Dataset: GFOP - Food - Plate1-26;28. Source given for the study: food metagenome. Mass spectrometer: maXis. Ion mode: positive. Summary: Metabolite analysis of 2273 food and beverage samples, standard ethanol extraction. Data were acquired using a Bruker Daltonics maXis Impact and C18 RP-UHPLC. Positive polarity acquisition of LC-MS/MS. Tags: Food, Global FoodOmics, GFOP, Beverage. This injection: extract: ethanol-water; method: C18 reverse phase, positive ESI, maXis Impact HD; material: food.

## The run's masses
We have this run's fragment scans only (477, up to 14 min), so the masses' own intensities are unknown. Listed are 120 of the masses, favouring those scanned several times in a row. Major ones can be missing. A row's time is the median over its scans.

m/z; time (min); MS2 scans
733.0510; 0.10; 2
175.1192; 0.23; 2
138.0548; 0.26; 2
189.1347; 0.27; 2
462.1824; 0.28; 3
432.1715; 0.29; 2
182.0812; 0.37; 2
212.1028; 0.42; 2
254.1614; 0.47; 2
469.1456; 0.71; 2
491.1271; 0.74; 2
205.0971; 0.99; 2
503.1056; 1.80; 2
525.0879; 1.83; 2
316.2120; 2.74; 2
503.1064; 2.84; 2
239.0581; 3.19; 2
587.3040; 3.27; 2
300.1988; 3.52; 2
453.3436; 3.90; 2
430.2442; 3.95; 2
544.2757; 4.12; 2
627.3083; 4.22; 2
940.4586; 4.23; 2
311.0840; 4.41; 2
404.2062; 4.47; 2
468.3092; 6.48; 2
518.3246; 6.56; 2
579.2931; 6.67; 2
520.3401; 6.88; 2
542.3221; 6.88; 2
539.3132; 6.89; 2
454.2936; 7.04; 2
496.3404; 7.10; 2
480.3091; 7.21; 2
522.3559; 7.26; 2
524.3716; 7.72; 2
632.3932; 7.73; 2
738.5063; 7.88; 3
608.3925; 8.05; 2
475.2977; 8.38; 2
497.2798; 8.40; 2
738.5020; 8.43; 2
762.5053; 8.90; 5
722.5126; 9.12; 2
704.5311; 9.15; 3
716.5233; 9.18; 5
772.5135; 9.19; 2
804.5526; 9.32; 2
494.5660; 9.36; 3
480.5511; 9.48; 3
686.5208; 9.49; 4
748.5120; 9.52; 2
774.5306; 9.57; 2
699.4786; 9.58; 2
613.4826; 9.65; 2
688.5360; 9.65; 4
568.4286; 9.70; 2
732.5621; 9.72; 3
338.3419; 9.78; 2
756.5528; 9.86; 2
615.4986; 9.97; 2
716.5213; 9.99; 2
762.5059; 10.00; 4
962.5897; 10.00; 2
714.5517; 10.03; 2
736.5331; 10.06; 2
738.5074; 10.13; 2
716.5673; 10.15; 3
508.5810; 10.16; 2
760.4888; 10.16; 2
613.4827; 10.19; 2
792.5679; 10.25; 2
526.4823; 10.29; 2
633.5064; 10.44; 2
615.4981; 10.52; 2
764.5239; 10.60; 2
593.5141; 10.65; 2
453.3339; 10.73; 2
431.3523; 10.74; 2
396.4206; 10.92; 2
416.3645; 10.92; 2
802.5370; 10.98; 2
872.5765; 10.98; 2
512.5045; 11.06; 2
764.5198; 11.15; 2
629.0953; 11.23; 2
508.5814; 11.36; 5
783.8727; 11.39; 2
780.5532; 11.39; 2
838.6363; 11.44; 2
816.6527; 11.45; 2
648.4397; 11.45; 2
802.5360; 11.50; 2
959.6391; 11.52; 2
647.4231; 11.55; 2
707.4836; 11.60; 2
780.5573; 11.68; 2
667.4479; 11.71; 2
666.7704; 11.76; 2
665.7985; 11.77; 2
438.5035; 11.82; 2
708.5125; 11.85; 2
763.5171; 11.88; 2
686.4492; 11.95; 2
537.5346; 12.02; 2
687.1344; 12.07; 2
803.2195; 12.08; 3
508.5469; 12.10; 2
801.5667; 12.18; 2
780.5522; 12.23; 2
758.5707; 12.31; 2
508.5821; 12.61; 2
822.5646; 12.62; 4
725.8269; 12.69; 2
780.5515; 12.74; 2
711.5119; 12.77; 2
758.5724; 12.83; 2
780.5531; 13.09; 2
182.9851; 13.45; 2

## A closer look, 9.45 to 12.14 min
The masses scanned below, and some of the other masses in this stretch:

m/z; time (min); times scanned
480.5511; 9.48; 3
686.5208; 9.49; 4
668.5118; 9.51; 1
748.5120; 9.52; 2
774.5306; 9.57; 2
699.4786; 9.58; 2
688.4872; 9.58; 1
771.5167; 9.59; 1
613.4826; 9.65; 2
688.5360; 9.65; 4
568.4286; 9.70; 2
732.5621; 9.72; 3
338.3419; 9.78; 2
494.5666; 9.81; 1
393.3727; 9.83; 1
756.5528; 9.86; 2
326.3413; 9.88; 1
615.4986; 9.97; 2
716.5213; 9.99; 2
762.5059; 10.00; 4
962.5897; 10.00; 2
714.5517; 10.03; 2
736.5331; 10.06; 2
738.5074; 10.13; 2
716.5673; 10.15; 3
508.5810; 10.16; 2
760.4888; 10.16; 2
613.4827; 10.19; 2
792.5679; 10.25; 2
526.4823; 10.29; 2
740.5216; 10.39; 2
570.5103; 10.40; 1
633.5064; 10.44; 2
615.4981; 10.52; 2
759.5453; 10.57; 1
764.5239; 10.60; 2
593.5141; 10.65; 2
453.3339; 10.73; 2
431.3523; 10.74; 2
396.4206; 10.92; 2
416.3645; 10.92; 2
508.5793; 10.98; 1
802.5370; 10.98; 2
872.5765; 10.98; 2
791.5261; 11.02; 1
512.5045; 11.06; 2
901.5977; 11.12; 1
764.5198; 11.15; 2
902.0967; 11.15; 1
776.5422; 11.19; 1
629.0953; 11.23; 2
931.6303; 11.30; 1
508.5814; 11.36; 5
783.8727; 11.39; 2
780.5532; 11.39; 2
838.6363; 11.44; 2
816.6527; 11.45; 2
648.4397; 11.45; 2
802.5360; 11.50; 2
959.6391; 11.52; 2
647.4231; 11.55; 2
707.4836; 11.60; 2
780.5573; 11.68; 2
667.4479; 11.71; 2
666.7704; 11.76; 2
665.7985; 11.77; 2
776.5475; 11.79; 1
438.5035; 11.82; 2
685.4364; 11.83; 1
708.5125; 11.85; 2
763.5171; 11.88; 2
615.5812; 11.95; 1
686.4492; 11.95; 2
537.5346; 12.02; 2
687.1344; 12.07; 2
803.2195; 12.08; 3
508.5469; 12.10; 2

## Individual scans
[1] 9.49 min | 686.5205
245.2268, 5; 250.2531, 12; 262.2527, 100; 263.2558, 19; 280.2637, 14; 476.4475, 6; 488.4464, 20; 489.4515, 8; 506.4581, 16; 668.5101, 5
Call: A weak lead: HexCer 32:2;O3, C38H71NO9, [M+H]+. Estimated probability 0.62.
Peak formulas, by exact mass:
668.5101: C38H70NO8+ (loss of H2O)
506.4581: C32H60NO3+
488.4464: C32H58NO2+
476.4475: C31H58NO2+
280.2637: C18H34NO+
262.2527: C18H32N+
250.2531: C17H32N+
245.2268: C18H29+

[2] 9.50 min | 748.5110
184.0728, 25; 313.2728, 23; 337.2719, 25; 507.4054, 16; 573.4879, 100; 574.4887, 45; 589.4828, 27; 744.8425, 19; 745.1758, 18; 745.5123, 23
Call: Ion C39H75NO10P+, likely [M+H]+ of C39H74NO10P; structure open. Estimated probability 0.76. Likely class: Glycerophospholipids.
Peak formulas, by exact mass:
589.4828: C37H65O5+
573.4879: C37H65O4+
507.4054: C31H55O5+
313.2728: C19H37O3+
184.0728: C5H15NO4P+

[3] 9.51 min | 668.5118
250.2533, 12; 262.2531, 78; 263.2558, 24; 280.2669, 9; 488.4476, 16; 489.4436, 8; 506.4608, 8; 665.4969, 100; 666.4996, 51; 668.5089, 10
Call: Comes out with scan 1, and together they fit one molecule, C38H71NO9, as [M+H]+ there and [M+H-H2O]+ here. So this ion is probably C38H70NO8+.

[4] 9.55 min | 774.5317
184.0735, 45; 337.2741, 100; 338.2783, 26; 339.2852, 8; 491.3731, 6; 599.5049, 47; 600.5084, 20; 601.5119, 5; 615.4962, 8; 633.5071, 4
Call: A weak lead: PS 35:2, C41H76NO10P, [M+H]+. Estimated probability 0.55.
Peak formulas, by exact mass:
633.5071: C39H69O6+
615.4962: C39H67O5+
599.5049: C39H67O4+
491.3731: C30H51O5+
337.2741: C21H37O3+
184.0735: C5H15NO4P+

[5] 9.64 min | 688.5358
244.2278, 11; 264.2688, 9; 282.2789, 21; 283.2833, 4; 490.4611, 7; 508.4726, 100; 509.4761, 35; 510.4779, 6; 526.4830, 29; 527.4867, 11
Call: A weak lead: HexCer 32:1;O3, C38H73NO9, [M+H]+. Estimated probability 0.55.
Peak formulas, by exact mass:
526.4830: C32H64NO4+
508.4726: C32H62NO3+
490.4611: C32H60NO2+
282.2789: C18H36NO+
264.2688: C18H34N+
244.2278: C14H30NO2+

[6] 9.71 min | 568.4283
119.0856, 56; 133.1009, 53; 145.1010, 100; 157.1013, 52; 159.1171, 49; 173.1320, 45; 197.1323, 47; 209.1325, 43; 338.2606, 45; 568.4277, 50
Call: Fragments with one fitting formula: 173.1320 C13H17+, 159.1171 C12H15+, 157.1013 C12H13+, 145.1010 C11H13+, 133.1009 C10H13+, 119.0856 C9H11+. Tentative formulas, best first: C36H59NO2P+ 0.14.

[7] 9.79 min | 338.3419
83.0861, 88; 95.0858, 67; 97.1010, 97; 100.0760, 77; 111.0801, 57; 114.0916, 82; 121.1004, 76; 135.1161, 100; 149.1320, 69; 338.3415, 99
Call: Ion C22H44NO+, likely [M+H]+ of C22H43NO; structure open. Estimated probability 0.97. Likely class: Fatty Acyls.
Peak formulas, by exact mass:
338.3415: C22H44NO+ (precursor)
149.1320: C11H17+
135.1161: C10H15+
121.1004: C9H13+
114.0916: C6H12NO+
111.0801: C7H11O+
100.0760: C5H10NO+
97.1010: C7H13+
95.0858: C7H11+
83.0861: C6H11+

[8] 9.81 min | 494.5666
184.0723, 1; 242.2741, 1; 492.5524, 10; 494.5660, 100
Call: Composition C34H72N+; not identified further.

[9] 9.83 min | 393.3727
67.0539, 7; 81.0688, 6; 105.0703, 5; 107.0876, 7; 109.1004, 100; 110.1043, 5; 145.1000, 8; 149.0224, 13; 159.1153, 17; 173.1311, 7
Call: Tentative composition C26H49O2+. Another ion of the same compound would help confirm this. Estimated probability 0.83.
Peak formulas, by exact mass:
109.1004: C8H13+
105.0703: C8H9+
67.0539: C5H7+

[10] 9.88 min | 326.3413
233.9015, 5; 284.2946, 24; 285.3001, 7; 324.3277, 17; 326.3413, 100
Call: Composition C21H44NO+; not identified further. A better scan would help confirm this.

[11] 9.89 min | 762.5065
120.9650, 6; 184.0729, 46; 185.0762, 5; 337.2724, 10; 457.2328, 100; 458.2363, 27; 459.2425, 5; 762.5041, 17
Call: Ion C41H74NNaO8P+, likely [M+Na]+ of C41H74NO8P; structure open. Estimated probability 0.93. Likely class: Glycerophospholipids.
Peak formulas, by exact mass:
457.2328: C21H39NaO7P+

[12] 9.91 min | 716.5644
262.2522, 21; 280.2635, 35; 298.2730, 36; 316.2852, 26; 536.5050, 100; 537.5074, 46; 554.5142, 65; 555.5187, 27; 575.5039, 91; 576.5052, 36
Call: Ion C40H78NO9+, likely [M+H]+ of C40H77NO9; structure open. A better scan would help confirm this. Estimated probability 0.85.
Peak formulas, by exact mass:
575.5039: C37H67O4+
554.5142: C34H68NO4+
536.5050: C34H66NO3+
316.2852: C18H38NO3+
298.2730: C18H36NO2+
280.2635: C18H34NO+
262.2522: C18H32N+

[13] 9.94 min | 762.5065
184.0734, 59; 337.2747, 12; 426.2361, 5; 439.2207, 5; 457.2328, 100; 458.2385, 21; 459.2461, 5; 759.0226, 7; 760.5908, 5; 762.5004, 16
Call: Composition C41H74NNaO8P+; not identified further. Estimated probability 0.93. Likely class: Glycerophospholipids.
Peak formulas, by exact mass:
762.5004: C41H74NNaO8P+ (precursor)
457.2328: C21H39NaO7P+
439.2207: C21H37NaO6P+
426.2361: C20H38NNaO5P+
337.2747: C21H37O3+

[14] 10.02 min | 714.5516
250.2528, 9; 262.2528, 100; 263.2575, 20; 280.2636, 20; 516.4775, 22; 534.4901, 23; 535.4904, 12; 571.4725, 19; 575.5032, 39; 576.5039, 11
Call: A weak lead: HexCer 34:2;O3, C40H75NO9, [M+H]+. Estimated probability 0.53.
Peak formulas, by exact mass:
575.5032: C37H67O4+
571.4725: C37H63O4+
534.4901: C34H64NO3+
516.4775: C34H62NO2+
280.2636: C18H34NO+
262.2528: C18H32N+
250.2528: C17H32N+

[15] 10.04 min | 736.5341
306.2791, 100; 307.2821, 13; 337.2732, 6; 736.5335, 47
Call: Comes out with scan 14, and the two masses fit one molecule, C40H75NO9, as [M+H]+ there and [M+Na]+ here. A weak lead: HexCer 34:2;O3, C40H75NO9, [M+Na]+. Another ion of the same compound would help confirm this. Estimated probability 0.61.
Peak formulas, by exact mass:
736.5335: C40H75NNaO9+ (precursor)
337.2732: C21H37O3+
306.2791: C20H36NO+

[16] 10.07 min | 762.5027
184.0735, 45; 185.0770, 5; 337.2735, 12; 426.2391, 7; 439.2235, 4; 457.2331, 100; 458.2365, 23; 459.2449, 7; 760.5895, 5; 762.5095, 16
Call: Ion C41H74NNaO8P+, likely [M+Na]+ of C41H74NO8P; structure open. Estimated probability 0.93. Likely class: Glycerophospholipids.
Peak formulas, by exact mass:
762.5095: C41H74NNaO8P+ (precursor)
337.2735: C21H37O3+

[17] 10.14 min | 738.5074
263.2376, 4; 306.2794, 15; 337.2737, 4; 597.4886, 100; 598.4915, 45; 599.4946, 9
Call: A weak lead: PE 34:2, C39H74NO8P, [M+Na]+. Another ion of the same compound would help confirm this. Estimated probability 0.70.
Peak formulas, by exact mass:
337.2737: C21H37O3+
306.2794: C20H36NO+
263.2376: C18H31O+

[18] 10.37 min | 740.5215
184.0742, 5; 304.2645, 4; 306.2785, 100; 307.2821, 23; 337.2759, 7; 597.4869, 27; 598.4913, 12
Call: Likely LNAPE 18:2/N-18:2, CCCCCC=CCC=CCCCCCCCC(=O)NCCOP(=O)(O)OCC(O)COC(=O)CCCCCCCC=CCC=CCCCCC or a close isomer (C41H74NO8P, [M+H]+). Estimated probability 0.75. Likely class: Glycerophospholipids.
Peak formulas, by exact mass:
306.2785: C20H36NO+
304.2645: C20H34NO+
184.0742: C5H15NO4P+

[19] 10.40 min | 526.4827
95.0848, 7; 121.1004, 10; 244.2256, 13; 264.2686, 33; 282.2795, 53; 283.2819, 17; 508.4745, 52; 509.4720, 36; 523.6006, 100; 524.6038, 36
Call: Composition C32H64NO4+; not identified further. A better scan would help confirm this. Some main peaks are unassigned, so the spectrum may be mixed.

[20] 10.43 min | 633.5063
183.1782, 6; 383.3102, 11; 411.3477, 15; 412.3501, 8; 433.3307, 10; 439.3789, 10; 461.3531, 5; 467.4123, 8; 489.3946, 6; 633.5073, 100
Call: Composition C37H70NaO6+; not identified further. A better scan would help confirm this.

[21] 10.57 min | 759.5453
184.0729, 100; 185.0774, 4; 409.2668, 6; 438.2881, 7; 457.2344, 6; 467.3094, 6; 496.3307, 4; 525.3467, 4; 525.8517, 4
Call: A weak lead: SM 39:8;O2, C44H75N2O6P, [M+H]+. Estimated probability 0.56.
Peak formulas, by exact mass:
525.3467: C28H50N2O5P+
184.0729: C5H15NO4P+

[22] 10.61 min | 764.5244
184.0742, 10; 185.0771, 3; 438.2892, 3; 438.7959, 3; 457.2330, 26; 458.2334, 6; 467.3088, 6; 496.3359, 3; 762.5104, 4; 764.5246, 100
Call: Tentative composition C43H75NO8P+.
Peak formulas, by exact mass:
764.5246: C43H75NO8P+ (precursor)
457.2330: C23H38O7P+
438.2892: C25H43O4P+•
184.0742: C5H15NO4P+

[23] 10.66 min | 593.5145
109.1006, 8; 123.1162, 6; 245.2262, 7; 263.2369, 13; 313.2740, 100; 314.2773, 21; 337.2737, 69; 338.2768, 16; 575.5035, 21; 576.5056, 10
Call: Tentative composition C37H69O5+.
Peak formulas, by exact mass:
575.5035: C37H67O4+ (loss of H2O)
337.2737: C21H37O3+
313.2740: C19H37O3+
263.2369: C18H31O+
245.2262: C18H29+
123.1162: C9H15+
109.1006: C8H13+

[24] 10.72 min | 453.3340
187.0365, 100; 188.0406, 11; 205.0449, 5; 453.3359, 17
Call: Tentative composition C28H46NaO3+. Estimated probability 0.58.
Candidates for C28H46O3 [M+Na]+, with the chance of each:
0.11 Cc1c(O)cc2c(c1C=O)OC(C)(CCCC(C)CCCC(C)CCCC(C)C)CC2
0.10 Cc1cc(O)c(C=O)c2c1OC(C)(CCCC(C)CCCC(C)CCCC(C)C)CC2
0.06 CC(=O)c1c(O)ccc2c1OC(C)(CCCC(C)CCCC(C)CCCC(C)C)CC2
0.04 CC(=O)c1cc2c(cc1O)OC(C)(CCCC(C)CCCC(C)CCCC(C)C)CC2
0.69 something else
Peak formulas, by exact mass:
453.3359: C28H46NaO3+ (precursor)
187.0365: C9H8NaO3+

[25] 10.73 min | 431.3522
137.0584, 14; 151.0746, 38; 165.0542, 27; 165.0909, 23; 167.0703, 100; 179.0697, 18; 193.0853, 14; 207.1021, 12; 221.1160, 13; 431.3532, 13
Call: Ion C28H47O3+, likely [M+H]+ of C28H46O3; structure open. Estimated probability 0.71.
Candidates for C28H46O3 [M+H]+, with the chance of each:
0.11 CC1=C(C)C2=C(CCC(C)(CCCC(C)CCCC(C)CCCC(C)C)O2)C(=O)C1=O
0.06 CC(=CCC1=C(O)C(C)=C(C)C(=O)C1=O)CCCC(C)CCCC(C)CCCC(C)C
0.05 Cc1c(O)cc2c(c1C)OC(C)(CCCC(C)CCCC(C)CCCC(C)C)CC2=O
0.03 Cc1c(O)cc2c(c1C=O)OC(C)(CCCC(C)CCCC(C)CCCC(C)C)CC2
0.75 something else
Peak formulas, by exact mass:
431.3532: C28H47O3+ (precursor)
207.1021: C12H15O3+
193.0853: C11H13O3+
179.0697: C10H11O3+
167.0703: C9H11O3+
165.0909: C10H13O2+
165.0542: C9H9O3+
151.0746: C9H11O2+

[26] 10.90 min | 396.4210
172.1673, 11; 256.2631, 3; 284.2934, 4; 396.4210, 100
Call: Tentative composition C26H54NO+.

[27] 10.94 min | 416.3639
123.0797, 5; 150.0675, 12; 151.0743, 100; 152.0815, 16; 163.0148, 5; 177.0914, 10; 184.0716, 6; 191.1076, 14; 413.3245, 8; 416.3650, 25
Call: Fragments with one fitting formula: 152.0815 C7H10N3O+. Tentative formulas, best first: C26H46N3O+ 0.11.

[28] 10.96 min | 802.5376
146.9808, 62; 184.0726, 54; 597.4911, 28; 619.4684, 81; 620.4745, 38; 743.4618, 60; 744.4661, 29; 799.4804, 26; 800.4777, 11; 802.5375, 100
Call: Ion C44H78NNaO8P+, likely [M+Na]+ of C44H78NO8P; structure open. Estimated probability 0.81. Likely class: Glycerophospholipids. A better scan would help confirm this.
Peak formulas, by exact mass:
802.5375: C44H78NNaO8P+ (precursor)
743.4618: C41H69NaO8P+ (loss of C3H9N)
597.4911: C42H63NO+•
146.9808: C2H5NaO4P+

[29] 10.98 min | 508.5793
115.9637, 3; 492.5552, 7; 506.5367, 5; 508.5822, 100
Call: Tentative composition C35H74N+. A better scan would help confirm this.

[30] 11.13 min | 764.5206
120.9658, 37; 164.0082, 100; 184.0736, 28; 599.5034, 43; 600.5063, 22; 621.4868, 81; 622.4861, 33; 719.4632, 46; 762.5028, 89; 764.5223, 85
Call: Composition C43H75NO8P+; not identified further. A better scan would help confirm this.

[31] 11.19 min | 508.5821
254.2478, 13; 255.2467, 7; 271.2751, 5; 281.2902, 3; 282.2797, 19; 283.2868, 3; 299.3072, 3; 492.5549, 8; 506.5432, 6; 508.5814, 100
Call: Tentative composition C35H74N+. A better scan would help confirm this.

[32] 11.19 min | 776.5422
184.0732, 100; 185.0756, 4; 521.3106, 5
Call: Tentative composition C41H79NO10P+.
Peak formulas, by exact mass:
184.0732: C5H15NO4P+

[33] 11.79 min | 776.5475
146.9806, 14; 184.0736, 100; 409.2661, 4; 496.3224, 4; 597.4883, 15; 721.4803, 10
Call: Tentative composition C41H79NO10P+.
Peak formulas, by exact mass:
597.4883: C39H65O4+
184.0736: C5H15NO4P+
146.9806: C3HNO6+•

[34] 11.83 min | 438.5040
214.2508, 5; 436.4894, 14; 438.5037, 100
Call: Tentative composition C30H64N+.

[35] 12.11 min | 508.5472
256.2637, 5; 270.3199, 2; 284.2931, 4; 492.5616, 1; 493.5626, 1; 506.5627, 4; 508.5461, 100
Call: Tentative composition C34H70NO+. A better scan would help confirm this.

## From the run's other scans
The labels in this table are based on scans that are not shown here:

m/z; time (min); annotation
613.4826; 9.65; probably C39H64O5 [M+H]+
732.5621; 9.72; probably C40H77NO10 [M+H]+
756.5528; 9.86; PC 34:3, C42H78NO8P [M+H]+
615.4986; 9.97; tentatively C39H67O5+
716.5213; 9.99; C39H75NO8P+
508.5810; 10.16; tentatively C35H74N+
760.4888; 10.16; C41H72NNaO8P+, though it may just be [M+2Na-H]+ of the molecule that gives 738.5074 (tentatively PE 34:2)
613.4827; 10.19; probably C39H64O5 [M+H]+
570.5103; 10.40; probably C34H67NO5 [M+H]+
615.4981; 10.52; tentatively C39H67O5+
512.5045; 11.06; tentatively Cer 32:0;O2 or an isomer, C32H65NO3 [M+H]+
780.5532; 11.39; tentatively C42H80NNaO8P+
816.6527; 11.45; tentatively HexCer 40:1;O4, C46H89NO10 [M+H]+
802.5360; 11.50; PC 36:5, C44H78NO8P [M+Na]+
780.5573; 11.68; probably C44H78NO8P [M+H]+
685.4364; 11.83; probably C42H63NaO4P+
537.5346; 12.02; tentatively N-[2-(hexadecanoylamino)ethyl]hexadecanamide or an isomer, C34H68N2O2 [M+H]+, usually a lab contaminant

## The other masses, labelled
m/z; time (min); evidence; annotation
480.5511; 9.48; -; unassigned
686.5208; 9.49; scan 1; tentatively HexCer 32:2;O3, C38H71NO9 [M+H]+
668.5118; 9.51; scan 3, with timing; probably [M+H-H2O]+ of the molecule that gives 686.5208 (tentatively HexCer 32:2;O3)
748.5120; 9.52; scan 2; probably C39H74NO10P [M+H]+
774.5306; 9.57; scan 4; tentatively PS 35:2, C41H76NO10P [M+H]+
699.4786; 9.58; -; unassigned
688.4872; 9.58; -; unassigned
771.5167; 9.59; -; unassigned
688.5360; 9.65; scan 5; tentatively HexCer 32:1;O3, C38H73NO9 [M+H]+
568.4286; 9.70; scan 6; unassigned
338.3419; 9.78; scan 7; probably C22H43NO [M+H]+
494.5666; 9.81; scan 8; probably C34H72N+
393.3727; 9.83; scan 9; tentatively C26H49O2+
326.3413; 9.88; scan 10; probably C21H44NO+
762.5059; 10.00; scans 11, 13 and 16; probably C41H74NO8P [M+Na]+
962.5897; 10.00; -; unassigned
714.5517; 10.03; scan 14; tentatively HexCer 34:2;O3, C40H75NO9 [M+H]+
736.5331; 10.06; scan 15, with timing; probably [M+Na]+ of the molecule that gives 714.5517 (tentatively HexCer 34:2;O3)
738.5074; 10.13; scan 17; tentatively PE 34:2, C39H74NO8P [M+Na]+
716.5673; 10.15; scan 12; probably C40H77NO9 [M+H]+
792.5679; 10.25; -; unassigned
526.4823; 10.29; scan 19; probably C32H64NO4+ (the spectrum may be mixed)
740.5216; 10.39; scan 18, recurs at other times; likely LNAPE 18:2/N-18:2 or an isomer, C41H74NO8P [M+H]+ (perhaps background, or a peak's tail)
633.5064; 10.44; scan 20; probably C37H70NaO6+
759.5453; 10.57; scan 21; tentatively SM 39:8;O2, C44H75N2O6P [M+H]+
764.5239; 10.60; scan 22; tentatively C43H75NO8P+
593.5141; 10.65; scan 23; tentatively C37H69O5+
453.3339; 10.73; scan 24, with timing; probably [M+Na]+ of the molecule that gives 431.3523 (C28H46O3)
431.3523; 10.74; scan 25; probably C28H46O3 [M+H]+
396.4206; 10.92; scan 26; tentatively C26H54NO+
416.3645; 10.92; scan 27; unassigned
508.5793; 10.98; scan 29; tentatively C35H74N+
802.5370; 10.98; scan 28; probably C44H78NO8P [M+Na]+
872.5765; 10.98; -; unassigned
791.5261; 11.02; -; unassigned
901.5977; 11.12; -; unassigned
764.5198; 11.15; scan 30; probably C43H75NO8P+
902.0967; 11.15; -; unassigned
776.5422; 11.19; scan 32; tentatively C41H79NO10P+
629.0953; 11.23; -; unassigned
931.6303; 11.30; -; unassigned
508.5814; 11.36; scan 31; tentatively C35H74N+
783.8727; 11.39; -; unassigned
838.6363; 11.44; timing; probably [M+Na]+ of the molecule that gives 816.6527 (tentatively HexCer 40:1;O4)
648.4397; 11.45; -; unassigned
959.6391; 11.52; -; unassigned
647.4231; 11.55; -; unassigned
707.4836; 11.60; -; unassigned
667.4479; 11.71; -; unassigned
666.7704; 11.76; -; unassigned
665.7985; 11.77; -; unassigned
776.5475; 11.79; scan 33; tentatively C41H79NO10P+
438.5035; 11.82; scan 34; tentatively C30H64N+
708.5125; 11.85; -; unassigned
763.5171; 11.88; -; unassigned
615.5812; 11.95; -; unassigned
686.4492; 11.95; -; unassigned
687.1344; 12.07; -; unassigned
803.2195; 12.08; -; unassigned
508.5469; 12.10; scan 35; tentatively C34H70NO+

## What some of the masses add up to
- At 9.49 min, 2 masses probably come from one molecule, tentatively HexCer 32:2;O3 (C38H71NO9): 686.5208 [M+H]+ and 668.5118 [M+H-H2O]+.
- At 10.03 min, 2 masses probably come from one molecule, tentatively HexCer 34:2;O3 (C40H75NO9): 714.5517 [M+H]+ and 736.5331 [M+Na]+.
- At 10.74 min, 2 masses probably come from one molecule, C28H46O3: 431.3523 [M+H]+ and 453.3339 [M+Na]+.
- At 11.45 min, 2 masses probably come from one molecule, tentatively HexCer 40:1;O4 (C46H89NO10): 816.6527 [M+H]+ and 838.6363 [M+Na]+.